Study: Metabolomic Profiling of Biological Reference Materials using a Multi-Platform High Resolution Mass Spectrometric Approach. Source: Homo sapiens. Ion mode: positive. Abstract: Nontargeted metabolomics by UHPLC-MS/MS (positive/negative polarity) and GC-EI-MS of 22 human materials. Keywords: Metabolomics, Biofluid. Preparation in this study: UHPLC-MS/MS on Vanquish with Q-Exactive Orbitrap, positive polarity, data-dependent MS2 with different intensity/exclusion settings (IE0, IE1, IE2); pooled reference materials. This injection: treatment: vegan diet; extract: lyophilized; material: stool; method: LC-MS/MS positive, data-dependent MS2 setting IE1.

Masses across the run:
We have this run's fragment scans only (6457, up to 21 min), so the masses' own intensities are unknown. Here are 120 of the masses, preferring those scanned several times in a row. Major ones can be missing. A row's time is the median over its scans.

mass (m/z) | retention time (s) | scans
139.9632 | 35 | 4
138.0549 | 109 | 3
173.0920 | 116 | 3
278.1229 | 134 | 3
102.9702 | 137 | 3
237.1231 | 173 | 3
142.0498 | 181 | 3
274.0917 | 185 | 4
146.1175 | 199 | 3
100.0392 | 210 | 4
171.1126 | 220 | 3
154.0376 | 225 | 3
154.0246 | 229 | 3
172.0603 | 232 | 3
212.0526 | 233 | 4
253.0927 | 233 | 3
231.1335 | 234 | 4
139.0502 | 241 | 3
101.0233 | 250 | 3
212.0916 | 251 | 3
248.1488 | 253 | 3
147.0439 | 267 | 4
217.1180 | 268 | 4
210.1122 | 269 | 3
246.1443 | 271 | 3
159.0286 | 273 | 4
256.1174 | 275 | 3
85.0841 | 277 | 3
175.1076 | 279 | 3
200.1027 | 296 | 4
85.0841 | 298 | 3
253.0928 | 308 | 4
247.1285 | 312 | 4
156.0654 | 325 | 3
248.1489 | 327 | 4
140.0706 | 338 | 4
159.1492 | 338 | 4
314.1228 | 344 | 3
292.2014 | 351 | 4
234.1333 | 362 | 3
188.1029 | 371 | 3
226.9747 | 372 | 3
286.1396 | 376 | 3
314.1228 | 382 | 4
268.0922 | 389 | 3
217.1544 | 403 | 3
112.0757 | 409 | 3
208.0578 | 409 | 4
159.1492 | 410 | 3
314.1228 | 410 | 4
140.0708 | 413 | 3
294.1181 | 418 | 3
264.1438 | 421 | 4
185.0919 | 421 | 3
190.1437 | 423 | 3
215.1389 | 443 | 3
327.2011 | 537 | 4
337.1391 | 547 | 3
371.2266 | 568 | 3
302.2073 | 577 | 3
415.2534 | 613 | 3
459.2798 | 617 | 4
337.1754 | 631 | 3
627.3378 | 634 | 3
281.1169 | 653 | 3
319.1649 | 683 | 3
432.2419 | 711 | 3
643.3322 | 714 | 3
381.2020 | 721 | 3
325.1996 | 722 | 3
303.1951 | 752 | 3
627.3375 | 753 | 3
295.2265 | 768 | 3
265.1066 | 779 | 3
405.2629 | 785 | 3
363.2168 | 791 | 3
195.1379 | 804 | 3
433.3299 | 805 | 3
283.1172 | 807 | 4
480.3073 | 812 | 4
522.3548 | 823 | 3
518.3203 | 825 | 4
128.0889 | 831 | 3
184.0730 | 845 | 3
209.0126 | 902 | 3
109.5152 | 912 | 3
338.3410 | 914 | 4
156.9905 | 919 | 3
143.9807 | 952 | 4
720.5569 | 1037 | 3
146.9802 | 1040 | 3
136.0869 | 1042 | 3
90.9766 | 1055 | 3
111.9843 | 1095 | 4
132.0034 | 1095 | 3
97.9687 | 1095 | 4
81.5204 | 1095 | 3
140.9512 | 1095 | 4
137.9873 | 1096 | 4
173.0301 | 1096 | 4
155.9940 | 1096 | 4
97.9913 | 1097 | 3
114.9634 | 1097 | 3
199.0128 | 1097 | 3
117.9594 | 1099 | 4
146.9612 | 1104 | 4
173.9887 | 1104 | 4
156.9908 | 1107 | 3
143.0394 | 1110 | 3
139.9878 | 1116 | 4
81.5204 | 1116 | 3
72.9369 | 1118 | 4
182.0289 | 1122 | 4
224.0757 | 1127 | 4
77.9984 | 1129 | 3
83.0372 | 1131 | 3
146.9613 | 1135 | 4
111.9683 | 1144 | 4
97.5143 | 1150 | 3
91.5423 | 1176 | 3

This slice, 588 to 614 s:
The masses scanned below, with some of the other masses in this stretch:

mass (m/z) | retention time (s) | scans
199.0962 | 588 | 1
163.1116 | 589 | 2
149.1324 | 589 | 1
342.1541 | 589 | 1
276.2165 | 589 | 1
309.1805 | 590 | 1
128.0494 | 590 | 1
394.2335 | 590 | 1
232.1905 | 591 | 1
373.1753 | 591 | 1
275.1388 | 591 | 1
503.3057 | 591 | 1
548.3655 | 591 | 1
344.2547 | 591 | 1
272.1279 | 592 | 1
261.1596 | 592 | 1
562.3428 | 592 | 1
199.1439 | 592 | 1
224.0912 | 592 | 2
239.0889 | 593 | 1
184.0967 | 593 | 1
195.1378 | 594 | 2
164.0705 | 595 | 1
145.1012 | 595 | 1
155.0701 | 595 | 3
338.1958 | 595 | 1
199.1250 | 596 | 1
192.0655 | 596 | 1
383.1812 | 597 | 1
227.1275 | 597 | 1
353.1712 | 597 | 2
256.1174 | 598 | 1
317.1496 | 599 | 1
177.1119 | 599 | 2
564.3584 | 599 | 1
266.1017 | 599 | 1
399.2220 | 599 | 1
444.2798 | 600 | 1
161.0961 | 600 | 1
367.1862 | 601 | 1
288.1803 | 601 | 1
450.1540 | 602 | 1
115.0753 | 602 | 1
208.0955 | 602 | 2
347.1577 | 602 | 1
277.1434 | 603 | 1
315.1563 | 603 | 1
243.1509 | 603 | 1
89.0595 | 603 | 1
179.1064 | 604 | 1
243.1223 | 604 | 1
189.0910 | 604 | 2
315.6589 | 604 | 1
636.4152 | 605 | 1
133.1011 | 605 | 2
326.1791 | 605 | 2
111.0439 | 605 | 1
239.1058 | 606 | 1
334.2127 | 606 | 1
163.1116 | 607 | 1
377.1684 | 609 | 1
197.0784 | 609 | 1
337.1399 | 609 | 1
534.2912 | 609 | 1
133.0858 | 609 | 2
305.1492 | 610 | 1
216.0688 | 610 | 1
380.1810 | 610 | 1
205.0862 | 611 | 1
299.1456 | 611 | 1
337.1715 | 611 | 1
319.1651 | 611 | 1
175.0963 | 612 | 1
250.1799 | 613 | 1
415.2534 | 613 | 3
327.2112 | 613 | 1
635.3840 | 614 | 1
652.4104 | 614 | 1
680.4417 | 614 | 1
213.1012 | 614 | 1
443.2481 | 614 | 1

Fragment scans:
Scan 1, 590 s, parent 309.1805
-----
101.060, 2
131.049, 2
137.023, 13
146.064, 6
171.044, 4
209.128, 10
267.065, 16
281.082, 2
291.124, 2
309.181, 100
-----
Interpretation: Peaks explained: 209.128 C11H17N2O2+, 137.023 C7H5O3+, 131.049 C9H7O+, 101.060 C5H9O2+. Tentative composition C16H25N2O4+.

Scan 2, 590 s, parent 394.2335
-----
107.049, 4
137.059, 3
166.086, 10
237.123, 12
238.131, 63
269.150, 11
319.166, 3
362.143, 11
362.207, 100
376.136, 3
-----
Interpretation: Neutral losses: CH4O to 362.207. Formula candidates: C20H32N3O5+, score 0.76. The first would be C20H31N3O5 as [M+H]+. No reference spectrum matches.

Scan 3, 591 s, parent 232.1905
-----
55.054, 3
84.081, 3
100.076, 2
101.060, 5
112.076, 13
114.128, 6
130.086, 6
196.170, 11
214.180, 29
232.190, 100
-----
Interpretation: Fragment formulas: 214.180 C12H24NO2+, 196.170 C12H22NO+, 112.076 C6H10NO+. Ion C12H26NO3+, likely [M+H]+ of C12H25NO3; structure open. Confidence 0.99.

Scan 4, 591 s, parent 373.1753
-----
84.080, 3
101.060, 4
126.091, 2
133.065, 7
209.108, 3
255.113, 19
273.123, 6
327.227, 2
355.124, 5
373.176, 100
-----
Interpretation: Fragments: 273.123 C15H17N2O3+, 255.113 C15H15N2O2+, 133.065 C9H9O+. Ion C20H25N2O5+, likely [M+H]+ of C20H24N2O5; structure open. Confidence 0.73.

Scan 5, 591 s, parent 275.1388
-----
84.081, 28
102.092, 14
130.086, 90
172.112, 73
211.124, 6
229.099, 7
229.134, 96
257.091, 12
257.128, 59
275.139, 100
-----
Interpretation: Assigned ions: 257.128 C15H17N2O2+, 229.134 C14H17N2O+, 172.112 C12H14N+, 130.086 C6H12NO2+, 102.092 C5H12NO+, 84.081 C5H10N+. Ion C15H19N2O3+, likely [M+H]+ of C15H18N2O3; structure open. Confidence 0.96.
Ranked candidates for C15H18N2O3 [M+H]+:
- CC(C)C(NCC(=O)c1c[nH]c2ccccc12)C(=O)O (in silico): 0.12
- other: 0.88

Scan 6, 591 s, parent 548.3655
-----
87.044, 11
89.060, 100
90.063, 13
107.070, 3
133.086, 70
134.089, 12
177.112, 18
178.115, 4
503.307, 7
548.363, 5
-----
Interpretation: Peaks explained: 133.086 C6H13O3+, 89.060 C4H9O2+. Ion C24H54NO12+, likely [M+NH4]+ of C24H50O12; structure open. Confidence 0.94.
Ranked candidates for C24H50O12 [M+NH4]+:
- CCOCCOCCOCCOCCOCCOCCOCCOCCOCCOCCOCCO (in silico): 0.13
- other: 0.87

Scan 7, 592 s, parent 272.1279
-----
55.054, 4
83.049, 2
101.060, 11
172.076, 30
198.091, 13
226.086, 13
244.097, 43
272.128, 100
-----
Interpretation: Assigned product ions: 244.097 C14H14NO3+, 198.091 C13H12NO+, 172.076 C11H10NO+. Composition C16H18NO3+; not identified further. Confidence 0.99.

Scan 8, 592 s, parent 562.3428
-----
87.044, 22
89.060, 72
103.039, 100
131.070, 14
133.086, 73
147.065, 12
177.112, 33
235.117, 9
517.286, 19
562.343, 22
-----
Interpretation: Fragment formulas: 133.086 C6H13O3+, 103.039 C4H7O3+. Ion C24H52NO13+, likely [M+NH4]+ of C24H48O13; structure open. Confidence 0.99. Class: Carboxylic acids and derivatives.
Ranked candidates for C24H48O13 [M+NH4]+:
- CCOC(=O)COCCOCCOCCOCCOCCOCCOCCOCCOCCOCCO (in silico): 0.19
- COC(=O)CCOCCOCCOCCOCCOCCOCCOCCOCCOCCOCCO: 0.03
- other: 0.78

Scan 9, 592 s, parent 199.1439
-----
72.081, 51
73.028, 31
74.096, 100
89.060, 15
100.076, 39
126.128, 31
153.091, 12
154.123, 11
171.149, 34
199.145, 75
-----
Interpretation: Composition C10H19N2O2+; not identified further. Confidence 1.00.
Ranked candidates for C10H18N2O2 [M+H]+:
- 3,6-Diisopropylpiperazine-2,5-dione, CC(C)C1NC(=O)C(C(C)C)NC1=O: 0.16
- other: 0.84

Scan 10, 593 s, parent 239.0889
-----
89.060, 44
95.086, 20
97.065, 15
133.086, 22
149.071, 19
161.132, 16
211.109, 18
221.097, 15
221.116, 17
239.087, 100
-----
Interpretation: Low-mass fragments fit 97.065 C6H9O+, 95.086 C7H11+, 89.060 C4H9O2+. Possible markers: 89.060 (polyethylene glycol unit). No formula scored well. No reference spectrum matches.

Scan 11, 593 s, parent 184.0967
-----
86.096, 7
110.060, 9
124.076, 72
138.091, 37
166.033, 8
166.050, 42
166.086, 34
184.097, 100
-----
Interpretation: Neutral losses: H2O to 166.086, CH2O2 to 138.091, C2H4O2 to 124.076. Ion C9H14NO3+, likely [M+H]+ of C9H13NO3; structure open. Confidence 0.90.

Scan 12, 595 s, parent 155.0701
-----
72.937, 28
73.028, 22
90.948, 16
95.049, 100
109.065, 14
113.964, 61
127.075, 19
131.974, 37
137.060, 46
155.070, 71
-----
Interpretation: Fragments: 137.060 C8H9O2+, 95.049 C6H7O+, 73.028 C3H5O2+. Composition C8H11O3+; not identified further. Confidence 1.00.

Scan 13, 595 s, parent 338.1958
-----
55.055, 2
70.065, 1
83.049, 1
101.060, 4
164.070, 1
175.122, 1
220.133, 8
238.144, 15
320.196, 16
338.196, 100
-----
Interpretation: Low-mass fragments fit 101.060 C5H9O2+, 83.049 C5H7O+, 70.065 C4H8N+, 55.055 C4H7+. No formula scored well. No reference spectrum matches.

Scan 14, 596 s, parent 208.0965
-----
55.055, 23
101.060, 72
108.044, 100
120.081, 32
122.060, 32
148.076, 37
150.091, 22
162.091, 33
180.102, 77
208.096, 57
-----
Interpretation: Fragment formulas: 180.102 C10H14NO2+, 148.076 C9H10NO+, 108.044 C6H6NO+, 101.060 C5H9O2+. Composition C11H14NO3+; not identified further. Confidence 0.99.
Ranked candidates:
- 5-[2-formyl-5-(hydroxymethyl)pyrrol-1-yl]pentanoic acid, O=Cc1ccc(CO)n1CCCCC(=O)O as [M+H-H2O]+ (in silico): 0.06
- CC(C)C1C(=O)OCc2ccc(C=O)n21 as [M+H]+: 0.06
- CC(CC(=O)O)Cn1c(C=O)ccc1CO as [M+H-H2O]+ (in silico): 0.03
- other: 0.85

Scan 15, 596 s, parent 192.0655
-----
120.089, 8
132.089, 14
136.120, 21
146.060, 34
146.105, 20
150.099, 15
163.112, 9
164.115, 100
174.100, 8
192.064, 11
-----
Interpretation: Neutral losses: CH2O2 to 146.060. Ion C10H10NO3+, likely [M+H]+ of C10H9NO3; structure open. Some main peaks are unassigned, so the spectrum may be mixed.

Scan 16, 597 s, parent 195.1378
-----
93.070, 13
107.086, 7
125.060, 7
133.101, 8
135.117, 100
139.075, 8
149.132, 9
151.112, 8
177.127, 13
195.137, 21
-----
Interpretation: Assigned ions: 177.127 C12H17O+, 149.132 C11H17+, 135.117 C10H15+, 93.070 C7H9+. Composition C12H19O2+; not identified further. Confidence 1.00.

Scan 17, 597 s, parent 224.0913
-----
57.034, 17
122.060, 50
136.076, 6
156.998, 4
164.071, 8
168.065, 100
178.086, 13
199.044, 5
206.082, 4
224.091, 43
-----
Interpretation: Fragment formulas: 178.086 C10H12NO2+, 168.065 C8H10NO3+, 164.071 C9H10NO2+, 136.076 C8H10NO+, 122.060 C7H8NO+, 57.034 C3H5O+. Ion C11H14NO4+, likely [M+H]+ of C11H13NO4; structure open. Confidence 0.98. Class: Carboxylic acids and derivatives.
Ranked candidates for C11H13NO4 [M+H]+:
- 2-(4-hydroxy-N-propanoylanilino)acetic acid, CCC(=O)N(CC(=O)O)c1ccc(O)cc1: 0.19
- 2-[4-hydroxy-3-(propanoylamino)phenyl]acetic acid, CCC(=O)Nc1cc(CC(=O)O)ccc1O: 0.12
- 2-(4-hydroxyphenyl)-2-(propanoylamino)acetic acid, CCC(=O)NC(C(=O)O)c1ccc(O)cc1: 0.07
- other: 0.62

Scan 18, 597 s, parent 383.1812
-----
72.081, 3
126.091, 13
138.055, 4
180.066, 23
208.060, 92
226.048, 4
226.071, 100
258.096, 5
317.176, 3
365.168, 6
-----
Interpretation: Assigned ions: 226.071 C10H12NO5+, 208.060 C10H10NO4+, 180.066 C9H10NO3+. Best formula C18H26N2O7 as [M+H]+; not identified further.

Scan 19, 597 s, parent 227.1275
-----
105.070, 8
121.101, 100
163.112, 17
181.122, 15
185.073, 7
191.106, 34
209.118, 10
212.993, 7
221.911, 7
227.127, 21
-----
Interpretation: Fragments: 191.106 C12H15O2+, 163.112 C11H15O+, 121.101 C9H13+. Ion C12H19O4+, likely [M+H]+ of C12H18O4; structure open. Confidence 0.89.
Ranked candidates for C12H18O4 [M+H]+:
- O=C(O)CC1CCC2C(CC(=O)O)CCC12: 0.12
- 2-[3-(carboxymethyl)-2-bicyclo[2.2.2]octanyl]acetic acid, O=C(O)CC1C2CCC(CC2)C1CC(=O)O: 0.06
- other: 0.82

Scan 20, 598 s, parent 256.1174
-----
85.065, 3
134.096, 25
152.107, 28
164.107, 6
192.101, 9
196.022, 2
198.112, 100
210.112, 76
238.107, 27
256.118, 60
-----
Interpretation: Fragments: 238.107 C12H16NO4+, 210.112 C11H16NO3+, 198.112 C10H16NO3+, 192.101 C11H14NO2+, 152.107 C9H14NO+, 134.096 C9H12N+. Ion C12H18NO5+, likely [M+H]+ of C12H17NO5; structure open. Confidence 0.97.

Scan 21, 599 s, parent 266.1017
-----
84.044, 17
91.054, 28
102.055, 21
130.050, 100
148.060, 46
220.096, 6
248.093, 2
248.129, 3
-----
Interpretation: Fragment formulas: 148.060 C5H10NO4+, 130.050 C5H8NO3+. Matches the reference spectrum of N-Phenylacetylglutamic acid. Formula C13H15NO5, ion [M+H]+, structure O=C(O)CCC(NC(=O)Cc1ccccc1)C(=O)O. Stereochemistry is not determined.

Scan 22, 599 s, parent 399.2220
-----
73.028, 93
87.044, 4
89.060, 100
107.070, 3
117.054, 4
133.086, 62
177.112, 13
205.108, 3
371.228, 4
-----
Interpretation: Fragment formulas: 133.086 C6H13O3+, 89.060 C4H9O2+, 73.028 C3H5O2+. Ion C17H35O10+, likely [M+H]+ of C17H34O10; structure open. Confidence 0.93.
Ranked candidates for C17H34O10 [M+H]+:
- O=COCCOCCOCCOCCOCCOCCOCCOCCO (in silico): 0.17
- O=C(O)CCOCCOCCOCCOCCOCCOCCOCCO: 0.15
- other: 0.68

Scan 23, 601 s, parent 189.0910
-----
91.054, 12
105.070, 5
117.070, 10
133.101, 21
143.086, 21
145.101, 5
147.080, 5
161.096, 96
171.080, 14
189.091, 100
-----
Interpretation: Fragments: 161.096 C11H13O+, 143.086 C11H11+, 133.101 C10H13+. Composition C12H13O2+; not identified further. Confidence 1.00.

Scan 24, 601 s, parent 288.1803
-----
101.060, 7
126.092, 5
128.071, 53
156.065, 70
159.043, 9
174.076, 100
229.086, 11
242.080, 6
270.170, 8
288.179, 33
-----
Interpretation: Assigned product ions: 270.170 C14H24NO4+, 174.076 C7H12NO4+, 156.065 C7H10NO3+, 128.071 C6H10NO2+. Ion C14H26NO5+, likely [M+H]+ of C14H25NO5; structure open. Confidence 0.87. Class: Carboxylic acids and derivatives.

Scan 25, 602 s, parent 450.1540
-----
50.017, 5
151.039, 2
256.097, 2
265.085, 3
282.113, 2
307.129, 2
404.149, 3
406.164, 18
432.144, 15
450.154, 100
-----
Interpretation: Assigned ions: 432.144 C25H22NO6+, 406.164 C24H24NO5+, 404.149 C24H22NO5+. Ion C25H24NO7+, likely [M+H]+ of C25H23NO7; structure open. Confidence 0.91.

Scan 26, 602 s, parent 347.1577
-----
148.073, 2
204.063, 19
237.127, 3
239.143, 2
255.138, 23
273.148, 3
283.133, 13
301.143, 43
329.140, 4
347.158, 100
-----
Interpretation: Composition C16H24N2NaO5+; not identified further. This scan alone may not settle the call.

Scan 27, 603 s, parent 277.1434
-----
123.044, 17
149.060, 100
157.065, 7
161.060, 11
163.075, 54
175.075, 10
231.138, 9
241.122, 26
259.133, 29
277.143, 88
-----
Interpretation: Peaks explained: 163.075 C10H11O2+, 149.060 C9H9O2+. Composition C16H21O4+; not identified further. Confidence 1.00.

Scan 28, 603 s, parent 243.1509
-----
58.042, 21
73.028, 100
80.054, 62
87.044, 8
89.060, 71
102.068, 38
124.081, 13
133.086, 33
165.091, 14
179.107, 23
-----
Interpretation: No formula scored well. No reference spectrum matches.

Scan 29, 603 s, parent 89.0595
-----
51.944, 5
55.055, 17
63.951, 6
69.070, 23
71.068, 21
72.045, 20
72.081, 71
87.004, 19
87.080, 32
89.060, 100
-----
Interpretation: Tentative composition C4H9O2+. Some main peaks are unassigned, so the spectrum may be mixed.

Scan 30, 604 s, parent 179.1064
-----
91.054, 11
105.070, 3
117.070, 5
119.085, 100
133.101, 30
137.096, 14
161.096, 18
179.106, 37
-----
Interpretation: Peaks explained: 161.096 C11H13O+, 137.096 C9H13O+, 133.101 C10H13+, 119.085 C9H11+, 117.070 C9H9+, 91.054 C7H7+. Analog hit: 3-hydroxy-4,6-nonadienoic acid | CCC=CC=CC(O)CC(=O)O | [M+H-H2O]+ | delta +26.0157 | +C2H2. That gives C11H15O2+. Probably C2H2 more (two carbons and a double bond); the site is not known. Treat the relationship as a lead only.

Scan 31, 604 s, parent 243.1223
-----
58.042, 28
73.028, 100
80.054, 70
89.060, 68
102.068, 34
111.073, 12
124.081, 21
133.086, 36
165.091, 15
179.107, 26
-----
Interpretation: Neutral losses: CH2O2 + H2O to 179.107. Ion C12H19O5+, likely [M+H]+ of C12H18O5; structure open. This scan alone may not settle the call. Confidence 0.84.
Ranked candidates for C12H18O5 [M+H]+:
- OCC(O)COCC(O)COc1ccccc1 (in silico): 0.10
- other: 0.90

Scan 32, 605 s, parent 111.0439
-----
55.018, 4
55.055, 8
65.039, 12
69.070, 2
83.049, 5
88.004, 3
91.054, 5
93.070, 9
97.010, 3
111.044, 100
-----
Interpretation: Neutral losses: CO to 83.049, CH2O2 to 65.039. Assigned product ions: 83.049 C5H7O+, 65.039 C5H5+, 55.055 C4H7+, 55.018 C3H3O+. Ion C6H7O2+, likely [M+H]+ of C6H6O2; structure open. Confidence 0.73.

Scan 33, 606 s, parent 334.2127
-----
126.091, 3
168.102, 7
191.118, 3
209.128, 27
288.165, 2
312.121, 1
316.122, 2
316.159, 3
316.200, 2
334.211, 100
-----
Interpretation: Formula candidates: C18H28N3O3+, score 0.70. The first would be C18H27N3O3 as [M+H]+. Under C18H28N3O3+: fragments: 209.128 C11H17N2O2+, 191.118 C11H15N2O+, 168.102 C9H14NO2+. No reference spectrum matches.

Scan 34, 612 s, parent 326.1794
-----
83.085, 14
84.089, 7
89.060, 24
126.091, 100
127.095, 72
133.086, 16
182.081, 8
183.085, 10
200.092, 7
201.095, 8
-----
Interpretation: Low-mass fragments fit 133.086 C6H13O3+, 126.091 C7H12NO+, 89.060 C4H9O2+, 83.085 C6H11+. Possible markers: 133.086 (polyethylene glycol unit), 89.060 (polyethylene glycol unit). No formula scored well. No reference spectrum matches.

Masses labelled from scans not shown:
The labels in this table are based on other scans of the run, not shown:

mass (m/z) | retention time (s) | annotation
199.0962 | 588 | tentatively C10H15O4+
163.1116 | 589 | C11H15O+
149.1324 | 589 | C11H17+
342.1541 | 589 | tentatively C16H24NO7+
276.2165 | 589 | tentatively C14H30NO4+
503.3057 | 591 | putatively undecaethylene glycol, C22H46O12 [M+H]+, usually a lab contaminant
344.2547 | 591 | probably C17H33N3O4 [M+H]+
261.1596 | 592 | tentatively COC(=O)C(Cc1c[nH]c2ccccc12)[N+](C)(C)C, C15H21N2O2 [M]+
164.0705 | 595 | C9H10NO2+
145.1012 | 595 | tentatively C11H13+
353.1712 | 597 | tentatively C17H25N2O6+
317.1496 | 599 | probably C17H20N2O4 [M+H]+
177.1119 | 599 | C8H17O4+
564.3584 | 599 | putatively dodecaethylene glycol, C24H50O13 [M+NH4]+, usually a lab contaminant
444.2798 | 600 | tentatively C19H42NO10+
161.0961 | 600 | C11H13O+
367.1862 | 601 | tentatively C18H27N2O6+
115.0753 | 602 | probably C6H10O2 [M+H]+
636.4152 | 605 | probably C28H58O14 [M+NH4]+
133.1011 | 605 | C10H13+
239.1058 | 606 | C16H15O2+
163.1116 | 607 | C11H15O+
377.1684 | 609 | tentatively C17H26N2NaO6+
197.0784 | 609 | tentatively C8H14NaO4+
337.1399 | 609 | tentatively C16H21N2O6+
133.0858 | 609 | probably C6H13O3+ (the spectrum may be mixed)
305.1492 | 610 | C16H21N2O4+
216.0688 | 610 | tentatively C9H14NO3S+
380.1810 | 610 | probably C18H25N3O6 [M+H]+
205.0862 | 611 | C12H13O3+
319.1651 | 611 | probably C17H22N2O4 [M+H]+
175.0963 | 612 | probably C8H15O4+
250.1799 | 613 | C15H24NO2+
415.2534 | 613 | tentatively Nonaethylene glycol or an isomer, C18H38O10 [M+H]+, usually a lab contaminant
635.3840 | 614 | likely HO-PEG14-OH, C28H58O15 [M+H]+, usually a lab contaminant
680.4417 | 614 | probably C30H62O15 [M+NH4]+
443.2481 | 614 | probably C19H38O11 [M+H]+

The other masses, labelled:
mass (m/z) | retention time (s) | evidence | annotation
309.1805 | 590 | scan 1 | tentatively C16H25N2O4+
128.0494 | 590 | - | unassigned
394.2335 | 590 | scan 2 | unassigned
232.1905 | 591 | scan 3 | probably C12H25NO3 [M+H]+
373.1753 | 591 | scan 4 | probably C20H24N2O5 [M+H]+
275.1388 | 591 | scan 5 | probably C15H18N2O3 [M+H]+
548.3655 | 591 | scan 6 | probably C24H50O12 [M+NH4]+
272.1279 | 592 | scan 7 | C16H18NO3+
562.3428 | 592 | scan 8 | probably C24H48O13 [M+NH4]+
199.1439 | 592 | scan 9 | C10H19N2O2+
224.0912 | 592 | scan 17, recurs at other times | probably C11H13NO4 [M+H]+ (perhaps background, or a peak's tail)
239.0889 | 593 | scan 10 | unassigned
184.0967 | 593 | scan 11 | probably C9H13NO3 [M+H]+
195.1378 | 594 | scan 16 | C12H19O2+
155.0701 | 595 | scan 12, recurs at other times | C8H11O3+ (perhaps background, or a peak's tail)
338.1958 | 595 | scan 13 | unassigned
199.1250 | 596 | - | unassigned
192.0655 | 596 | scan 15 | probably C10H9NO3 [M+H]+ (the spectrum may be mixed)
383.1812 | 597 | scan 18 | probably C18H26N2O7 [M+H]+
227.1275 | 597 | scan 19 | probably C12H18O4 [M+H]+
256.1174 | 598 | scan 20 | probably C12H17NO5 [M+H]+
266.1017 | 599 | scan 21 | putatively N-Phenylacetylglutamic acid, C13H15NO5 [M+H]+
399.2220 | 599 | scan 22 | probably C17H34O10 [M+H]+
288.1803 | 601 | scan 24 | probably C14H25NO5 [M+H]+
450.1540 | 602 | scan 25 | probably C25H23NO7 [M+H]+
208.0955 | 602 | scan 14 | C11H14NO3+
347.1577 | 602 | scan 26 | probably C16H24N2NaO5+
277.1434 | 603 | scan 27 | C16H21O4+
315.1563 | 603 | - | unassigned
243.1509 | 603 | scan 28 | unassigned
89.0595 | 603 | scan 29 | tentatively C4H9O2+ (the spectrum may be mixed)
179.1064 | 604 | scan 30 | C11H15O2+
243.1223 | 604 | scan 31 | probably C12H18O5 [M+H]+
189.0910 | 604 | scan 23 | C12H13O2+
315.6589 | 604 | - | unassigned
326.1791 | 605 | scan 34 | unassigned
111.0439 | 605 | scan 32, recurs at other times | probably C6H6O2 [M+H]+ (perhaps background, or a peak's tail)
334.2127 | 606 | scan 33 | unassigned
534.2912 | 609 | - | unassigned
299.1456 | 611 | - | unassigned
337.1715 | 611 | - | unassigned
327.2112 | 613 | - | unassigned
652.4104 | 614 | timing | probably [M+NH4]+ of the molecule that gives 635.3840 (likely HO-PEG14-OH), usually a lab contaminant
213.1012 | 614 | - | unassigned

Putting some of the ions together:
- At 614 s, 2 masses probably come from one molecule, likely HO-PEG14-OH (C28H58O15), usually a lab contaminant: 635.3840 [M+H]+ and 652.4104 [M+NH4]+.